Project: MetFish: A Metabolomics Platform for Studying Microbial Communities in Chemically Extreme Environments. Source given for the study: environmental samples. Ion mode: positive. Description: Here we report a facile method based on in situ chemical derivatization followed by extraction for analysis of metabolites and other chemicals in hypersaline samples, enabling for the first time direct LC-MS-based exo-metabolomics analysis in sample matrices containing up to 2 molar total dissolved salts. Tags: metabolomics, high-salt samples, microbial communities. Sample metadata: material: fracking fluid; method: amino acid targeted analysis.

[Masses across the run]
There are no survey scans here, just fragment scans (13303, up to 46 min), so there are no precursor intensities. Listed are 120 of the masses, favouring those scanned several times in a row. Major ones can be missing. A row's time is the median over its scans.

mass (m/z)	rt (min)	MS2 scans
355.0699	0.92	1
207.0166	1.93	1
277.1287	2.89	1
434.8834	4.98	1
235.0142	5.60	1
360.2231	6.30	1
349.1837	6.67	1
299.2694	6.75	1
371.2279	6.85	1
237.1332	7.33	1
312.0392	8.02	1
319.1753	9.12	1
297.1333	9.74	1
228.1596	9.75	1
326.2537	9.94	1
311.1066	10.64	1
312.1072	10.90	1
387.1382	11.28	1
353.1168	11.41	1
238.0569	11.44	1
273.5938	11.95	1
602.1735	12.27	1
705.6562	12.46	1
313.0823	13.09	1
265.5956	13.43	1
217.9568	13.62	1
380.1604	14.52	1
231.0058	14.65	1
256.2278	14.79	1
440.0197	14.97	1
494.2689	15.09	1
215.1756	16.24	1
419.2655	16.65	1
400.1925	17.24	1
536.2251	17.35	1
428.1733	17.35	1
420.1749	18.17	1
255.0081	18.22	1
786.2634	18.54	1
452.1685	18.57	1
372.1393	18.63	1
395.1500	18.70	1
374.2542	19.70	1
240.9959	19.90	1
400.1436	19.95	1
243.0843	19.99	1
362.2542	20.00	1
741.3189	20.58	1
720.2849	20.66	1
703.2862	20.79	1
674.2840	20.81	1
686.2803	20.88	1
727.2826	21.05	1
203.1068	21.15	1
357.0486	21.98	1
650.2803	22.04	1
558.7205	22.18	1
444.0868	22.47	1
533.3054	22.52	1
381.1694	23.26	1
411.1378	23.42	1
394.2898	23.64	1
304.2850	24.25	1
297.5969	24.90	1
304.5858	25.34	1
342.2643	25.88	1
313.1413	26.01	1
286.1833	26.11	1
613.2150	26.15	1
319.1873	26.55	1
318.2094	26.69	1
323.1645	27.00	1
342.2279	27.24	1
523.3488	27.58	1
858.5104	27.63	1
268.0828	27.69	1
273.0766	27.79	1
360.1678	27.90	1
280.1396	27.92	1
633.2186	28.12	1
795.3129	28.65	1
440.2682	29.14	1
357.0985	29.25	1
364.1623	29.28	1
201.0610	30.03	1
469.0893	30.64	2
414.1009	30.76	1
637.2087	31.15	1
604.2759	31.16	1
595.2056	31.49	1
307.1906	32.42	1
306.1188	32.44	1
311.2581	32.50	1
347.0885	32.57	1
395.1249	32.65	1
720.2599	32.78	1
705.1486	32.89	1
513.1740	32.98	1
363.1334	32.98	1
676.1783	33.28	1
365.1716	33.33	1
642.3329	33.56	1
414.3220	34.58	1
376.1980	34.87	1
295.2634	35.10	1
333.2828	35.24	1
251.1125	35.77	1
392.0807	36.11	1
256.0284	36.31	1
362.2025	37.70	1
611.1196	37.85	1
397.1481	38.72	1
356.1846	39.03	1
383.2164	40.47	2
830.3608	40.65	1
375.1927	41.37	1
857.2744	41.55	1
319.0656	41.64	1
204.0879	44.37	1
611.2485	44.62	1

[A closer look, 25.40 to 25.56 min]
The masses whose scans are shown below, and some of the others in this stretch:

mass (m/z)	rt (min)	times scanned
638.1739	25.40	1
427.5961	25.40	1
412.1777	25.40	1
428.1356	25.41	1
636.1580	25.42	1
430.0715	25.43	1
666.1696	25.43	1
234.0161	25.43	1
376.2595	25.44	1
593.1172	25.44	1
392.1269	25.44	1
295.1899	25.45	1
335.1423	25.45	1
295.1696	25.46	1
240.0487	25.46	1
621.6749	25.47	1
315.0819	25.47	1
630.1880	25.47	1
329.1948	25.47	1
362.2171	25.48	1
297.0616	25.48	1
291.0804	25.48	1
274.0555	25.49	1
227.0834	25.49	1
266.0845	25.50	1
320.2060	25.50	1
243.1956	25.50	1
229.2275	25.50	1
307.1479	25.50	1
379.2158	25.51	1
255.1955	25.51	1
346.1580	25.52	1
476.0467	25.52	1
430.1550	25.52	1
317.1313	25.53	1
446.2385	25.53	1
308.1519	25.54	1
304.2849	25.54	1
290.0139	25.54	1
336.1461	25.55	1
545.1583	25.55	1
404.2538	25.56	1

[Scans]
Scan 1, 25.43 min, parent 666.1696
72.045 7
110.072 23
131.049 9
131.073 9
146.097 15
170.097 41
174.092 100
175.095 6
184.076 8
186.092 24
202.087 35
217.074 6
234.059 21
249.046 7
Fragments with one fitting formula: 146.097 C10H12N+, 110.072 C5H8N3+, 72.045 C3H6NO+. Possible markers: 110.072 (histidine immonium). No confident formula. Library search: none.

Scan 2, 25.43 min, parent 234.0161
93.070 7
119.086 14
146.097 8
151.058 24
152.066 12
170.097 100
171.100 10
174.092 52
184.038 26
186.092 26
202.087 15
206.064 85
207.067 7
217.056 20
No confident formula. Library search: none.

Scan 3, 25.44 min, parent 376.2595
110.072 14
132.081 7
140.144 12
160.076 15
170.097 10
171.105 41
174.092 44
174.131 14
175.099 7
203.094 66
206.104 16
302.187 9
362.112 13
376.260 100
[M+H]+ of C21H33N3O3; best candidate, uncertain: CC(C)(C)C(=O)Nc1cc(NC(=O)C(C)(C)C)cc(NC(=O)C(C)(C)C)c1. This scan alone may not settle the call.
Chance of each structure for C21H33N3O3 [M+H]+: 70% CC(C)(C)C(=O)Nc1cc(NC(=O)C(C)(C)C)cc(NC(=O)C(C)(C)C)c1; 30% other

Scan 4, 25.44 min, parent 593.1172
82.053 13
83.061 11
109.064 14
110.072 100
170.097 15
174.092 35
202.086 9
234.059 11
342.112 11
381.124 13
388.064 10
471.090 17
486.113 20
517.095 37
Fragments with one fitting formula: 110.072 C5H8N3+, 83.061 C4H7N2+. Possible markers: 110.072 (histidine immonium). No confident formula. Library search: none.

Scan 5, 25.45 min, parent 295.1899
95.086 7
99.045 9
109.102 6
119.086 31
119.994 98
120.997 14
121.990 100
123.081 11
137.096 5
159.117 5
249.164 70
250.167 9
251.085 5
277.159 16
Fragments with one fitting formula: 123.081 C8H11O+, 119.086 C9H11+, 109.102 C8H13+, 99.045 C5H7O2+, 95.086 C7H11+. No confident formula. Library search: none.

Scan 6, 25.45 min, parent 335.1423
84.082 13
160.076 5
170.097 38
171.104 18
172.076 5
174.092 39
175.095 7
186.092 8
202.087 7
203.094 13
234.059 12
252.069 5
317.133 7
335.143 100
Precursor loses H2O to 317.133. Fragments: 234.059 C12H12NO2S+, 202.087 C12H12NO2+, 186.092 C12H12NO+, 84.082 C5H10N+. [M+H]+ of C17H22N2O3S; a weak lead is 1-[5-(dimethylamino)naphthalen-1-yl]sulfonylpiperidin-3-ol, CN(C)c1cccc2c(S(=O)(=O)N3CCCC(O)C3)cccc12 or something close to it.
Chance of each structure for C17H22N2O3S [M+H]+: 41% 1-[5-(dimethylamino)naphthalen-1-yl]sulfonylpiperidin-3-ol, CN(C)c1cccc2c(S(=O)(=O)N3CCCC(O)C3)cccc12; 17% 1-[5-(dimethylamino)naphthalen-1-yl]sulfonylpiperidin-4-ol, CN(C)c1cccc2c(S(=O)(=O)N3CCC(O)CC3)cccc12; 4% CN(C)c1cccc2c(S(=O)(=O)N3CCCC3CO)cccc12; 38% other

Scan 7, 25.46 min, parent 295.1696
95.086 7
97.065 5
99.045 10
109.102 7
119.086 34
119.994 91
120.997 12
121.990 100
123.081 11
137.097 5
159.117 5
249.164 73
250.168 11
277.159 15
Precursor loses H2O to 277.159, CH2O2 to 249.164. Assigned product ions: 277.159 C20H21O+, 249.164 C19H21+, 119.086 C9H11+. Ion formula probably C20H23O2+. Much of the strong signal is not assigned to this ion.

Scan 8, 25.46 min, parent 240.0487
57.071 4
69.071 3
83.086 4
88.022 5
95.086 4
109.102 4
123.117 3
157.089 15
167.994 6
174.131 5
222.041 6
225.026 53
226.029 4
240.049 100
Fragments with one fitting formula: 57.071 C4H9+. Tentative formulas, best first: C14H10NOS+, score 0.27. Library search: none.

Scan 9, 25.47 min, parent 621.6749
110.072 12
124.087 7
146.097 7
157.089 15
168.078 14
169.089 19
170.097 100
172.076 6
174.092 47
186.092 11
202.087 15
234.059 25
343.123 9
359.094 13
Fragments with one fitting formula: 146.097 C10H12N+, 124.087 C6H10N3+, 110.072 C5H8N3+. No confident formula. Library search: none.

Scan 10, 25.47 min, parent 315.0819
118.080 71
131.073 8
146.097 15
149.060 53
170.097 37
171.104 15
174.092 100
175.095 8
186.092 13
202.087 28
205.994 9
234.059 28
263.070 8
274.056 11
Fragments with one fitting formula: 146.097 C10H12N+. No confident formula. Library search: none.

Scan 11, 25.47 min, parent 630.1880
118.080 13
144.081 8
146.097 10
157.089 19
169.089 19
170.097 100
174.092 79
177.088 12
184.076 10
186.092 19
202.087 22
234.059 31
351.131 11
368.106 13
Fragments with one fitting formula: 146.097 C10H12N+, 144.081 C10H10N+. No confident formula. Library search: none.

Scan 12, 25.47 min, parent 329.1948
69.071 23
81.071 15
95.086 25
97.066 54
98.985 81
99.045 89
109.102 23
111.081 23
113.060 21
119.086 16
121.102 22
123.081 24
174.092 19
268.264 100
Fragments with one fitting formula: 123.081 C8H11O+, 109.102 C8H13+, 99.045 C5H7O2+, 97.066 C6H9O+, 95.086 C7H11+. No confident formula. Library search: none.

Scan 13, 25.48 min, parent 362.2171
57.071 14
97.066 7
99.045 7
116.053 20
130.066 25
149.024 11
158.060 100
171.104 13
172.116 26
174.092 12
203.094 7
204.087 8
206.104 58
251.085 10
Fragments with one fitting formula: 130.066 C9H8N+, 99.045 C5H7O2+, 97.066 C6H9O+, 57.071 C4H9+. Possible markers: 130.066 (indole methylene). No confident formula. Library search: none.

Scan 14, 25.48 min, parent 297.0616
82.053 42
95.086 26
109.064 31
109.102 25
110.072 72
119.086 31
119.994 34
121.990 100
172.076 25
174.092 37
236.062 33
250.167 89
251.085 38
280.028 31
Fragments with one fitting formula: 110.072 C5H8N3+, 95.086 C7H11+. Possible markers: 110.072 (histidine immonium). No confident formula. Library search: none.

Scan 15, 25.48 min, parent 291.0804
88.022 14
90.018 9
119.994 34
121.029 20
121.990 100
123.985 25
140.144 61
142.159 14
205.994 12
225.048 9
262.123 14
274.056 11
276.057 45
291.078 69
No confident formula. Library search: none.

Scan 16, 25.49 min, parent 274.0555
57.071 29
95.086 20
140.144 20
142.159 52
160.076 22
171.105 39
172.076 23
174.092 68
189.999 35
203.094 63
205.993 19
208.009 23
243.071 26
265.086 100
Precursor loses C5H8 to 205.993. Fragments with one fitting formula: 57.071 C4H9+. No confident formula. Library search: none.

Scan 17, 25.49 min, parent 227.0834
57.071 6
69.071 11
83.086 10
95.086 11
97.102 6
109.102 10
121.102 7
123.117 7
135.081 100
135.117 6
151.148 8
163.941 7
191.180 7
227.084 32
Tentative formulas, best first: C11H16O3P+, score 0.53. Assuming C11H16O3P+: assigned product ions: 95.086 C7H11+, 69.071 C5H9+. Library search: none.

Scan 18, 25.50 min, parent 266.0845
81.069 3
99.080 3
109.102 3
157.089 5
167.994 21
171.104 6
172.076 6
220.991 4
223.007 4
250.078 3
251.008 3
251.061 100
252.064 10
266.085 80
C13H16NO3S+; most likely C13H15NO3S as [M+H]+. No structure assigned.
Chance of each structure for C13H15NO3S [M+H]+: 11% methyl 5-(dimethylamino)naphthalene-1-sulfonate, COS(=O)(=O)c1cccc2c(N(C)C)cccc12; 89% other

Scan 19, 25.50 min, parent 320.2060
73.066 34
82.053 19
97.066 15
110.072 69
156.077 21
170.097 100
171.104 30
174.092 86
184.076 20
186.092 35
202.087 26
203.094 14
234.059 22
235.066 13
Fragments with one fitting formula: 156.077 C6H10N3O2+, 110.072 C5H8N3+, 97.066 C6H9O+, 73.066 C4H9O+. Possible markers: 110.072 (histidine immonium). No confident formula. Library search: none.

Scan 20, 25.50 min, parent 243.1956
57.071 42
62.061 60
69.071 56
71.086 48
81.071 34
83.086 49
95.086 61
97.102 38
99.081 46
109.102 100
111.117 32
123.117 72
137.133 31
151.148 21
Fragments: 123.117 C9H15+, 109.102 C8H13+, 95.086 C7H11+. C14H27O3+; most likely C14H26O3 as [M+H]+. No structure assigned.

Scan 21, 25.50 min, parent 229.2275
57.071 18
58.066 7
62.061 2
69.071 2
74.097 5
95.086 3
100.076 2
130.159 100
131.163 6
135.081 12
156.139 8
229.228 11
Assigned ions: 156.139 C9H18NO+, 130.159 C8H20N+, 57.071 C4H9+. C13H29N2O+; most likely C13H28N2O as [M+H]+. No structure assigned.
Chance of each structure for C13H28N2O [M+H]+: 28% 1,1,3-tributylurea, CCCCNC(=O)N(CCCC)CCCC; 72% other

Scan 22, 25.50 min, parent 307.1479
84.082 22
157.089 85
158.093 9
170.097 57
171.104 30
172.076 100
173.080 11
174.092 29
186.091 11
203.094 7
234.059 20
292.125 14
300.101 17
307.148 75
Assigned ions: 234.059 C12H12NO2S+, 186.091 C12H12NO+, 172.076 C11H10NO+, 84.082 C5H10N+. C16H23N2O2S+; most likely C16H22N2O2S as [M+H]+. No structure assigned.

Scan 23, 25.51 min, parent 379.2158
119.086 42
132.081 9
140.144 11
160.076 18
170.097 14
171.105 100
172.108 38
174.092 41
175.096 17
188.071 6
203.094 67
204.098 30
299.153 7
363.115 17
Fragments with one fitting formula: 140.144 C9H18N+, 132.081 C9H10N+, 119.086 C9H11+. No confident formula. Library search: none.

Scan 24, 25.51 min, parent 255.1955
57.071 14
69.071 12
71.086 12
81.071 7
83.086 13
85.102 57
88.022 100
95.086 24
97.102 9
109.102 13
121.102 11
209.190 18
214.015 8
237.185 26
Precursor loses H2O to 237.185, CH2O2 to 209.190. Peaks explained: 237.185 C15H25O2+, 209.190 C14H25O+, 95.086 C7H11+, 85.102 C6H13+. C15H27O3+; most likely C15H26O3 as [M+H]+. No structure assigned.

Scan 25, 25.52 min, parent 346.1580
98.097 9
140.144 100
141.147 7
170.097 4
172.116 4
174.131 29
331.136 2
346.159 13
Fragments with one fitting formula: 140.144 C9H18N+, 98.097 C6H12N+. Tentative formulas, best first: C18H24N3O2S+, score 0.20. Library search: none.

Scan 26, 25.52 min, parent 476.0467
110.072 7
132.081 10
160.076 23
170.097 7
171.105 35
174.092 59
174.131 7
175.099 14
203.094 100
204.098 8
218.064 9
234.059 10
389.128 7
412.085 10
Fragments with one fitting formula: 132.081 C9H10N+, 110.072 C5H8N3+. No confident formula. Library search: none.

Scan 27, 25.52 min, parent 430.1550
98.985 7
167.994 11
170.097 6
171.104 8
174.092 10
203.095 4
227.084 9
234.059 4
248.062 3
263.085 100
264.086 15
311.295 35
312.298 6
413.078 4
Ion formula probably C21H30Cl2NO4+. This ion alone may not settle the call.

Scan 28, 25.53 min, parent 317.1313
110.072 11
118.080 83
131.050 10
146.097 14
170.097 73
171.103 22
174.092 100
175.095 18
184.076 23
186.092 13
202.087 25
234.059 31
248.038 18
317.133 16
Assigned product ions: 234.059 C12H12NO2S+, 202.087 C12H12NO2+, 184.076 C12H10NO+, 146.097 C10H12N+. C17H21N2O2S+; most likely C17H20N2O2S as [M+H]+. No structure assigned.

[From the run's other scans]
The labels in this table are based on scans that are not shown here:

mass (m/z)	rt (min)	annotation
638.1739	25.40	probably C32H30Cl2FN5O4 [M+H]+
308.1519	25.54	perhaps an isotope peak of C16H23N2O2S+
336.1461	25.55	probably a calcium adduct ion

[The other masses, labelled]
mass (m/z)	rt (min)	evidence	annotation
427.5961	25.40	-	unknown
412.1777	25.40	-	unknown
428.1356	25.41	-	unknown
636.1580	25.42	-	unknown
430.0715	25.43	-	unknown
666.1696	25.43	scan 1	unknown
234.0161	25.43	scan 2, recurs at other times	unknown (perhaps background, or a peak's tail)
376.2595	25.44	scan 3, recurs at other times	tentatively CC(C)(C)C(=O)Nc1cc(NC(=O)C(C)(C)C)cc(NC(=O)C(C)(C)C)c1, C21H33N3O3 [M+H]+, usually a lab contaminant (perhaps background, or a peak's tail)
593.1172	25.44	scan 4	unknown
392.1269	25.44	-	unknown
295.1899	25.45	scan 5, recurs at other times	unknown (perhaps background, or a peak's tail)
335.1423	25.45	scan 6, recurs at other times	tentatively 1-[5-(dimethylamino)naphthalen-1-yl]sulfonylpiperidin-3-ol or an isomer, C17H22N2O3S [M+H]+ (perhaps background, or a peak's tail)
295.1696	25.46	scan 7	tentatively C20H23O2+ (the spectrum may be mixed)
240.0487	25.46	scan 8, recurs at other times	unknown (perhaps background, or a peak's tail)
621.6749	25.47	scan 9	unknown
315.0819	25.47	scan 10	unknown
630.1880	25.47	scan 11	unknown
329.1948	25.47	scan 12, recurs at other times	unknown (perhaps background, or a peak's tail)
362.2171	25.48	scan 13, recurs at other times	unknown (perhaps background, or a peak's tail)
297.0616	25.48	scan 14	unknown
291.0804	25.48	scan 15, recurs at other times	unknown (perhaps background, or a peak's tail)
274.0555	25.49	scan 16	unknown
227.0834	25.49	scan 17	unknown
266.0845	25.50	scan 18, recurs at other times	probably C13H15NO3S [M+H]+ (perhaps background, or a peak's tail)
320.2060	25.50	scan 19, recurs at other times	unknown (perhaps background, or a peak's tail)
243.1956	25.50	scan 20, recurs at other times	probably C14H26O3 [M+H]+ (perhaps background, or a peak's tail)
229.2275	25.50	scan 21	probably C13H28N2O [M+H]+
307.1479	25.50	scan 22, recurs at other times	probably C16H22N2O2S [M+H]+ (perhaps background, or a peak's tail)
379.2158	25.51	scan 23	unknown
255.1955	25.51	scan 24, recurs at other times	probably C15H26O3 [M+H]+ (perhaps background, or a peak's tail)
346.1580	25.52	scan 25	unknown
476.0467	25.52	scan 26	unknown
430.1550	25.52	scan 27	tentatively C21H30Cl2NO4+
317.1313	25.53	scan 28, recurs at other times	probably C17H20N2O2S [M+H]+ (perhaps background, or a peak's tail)
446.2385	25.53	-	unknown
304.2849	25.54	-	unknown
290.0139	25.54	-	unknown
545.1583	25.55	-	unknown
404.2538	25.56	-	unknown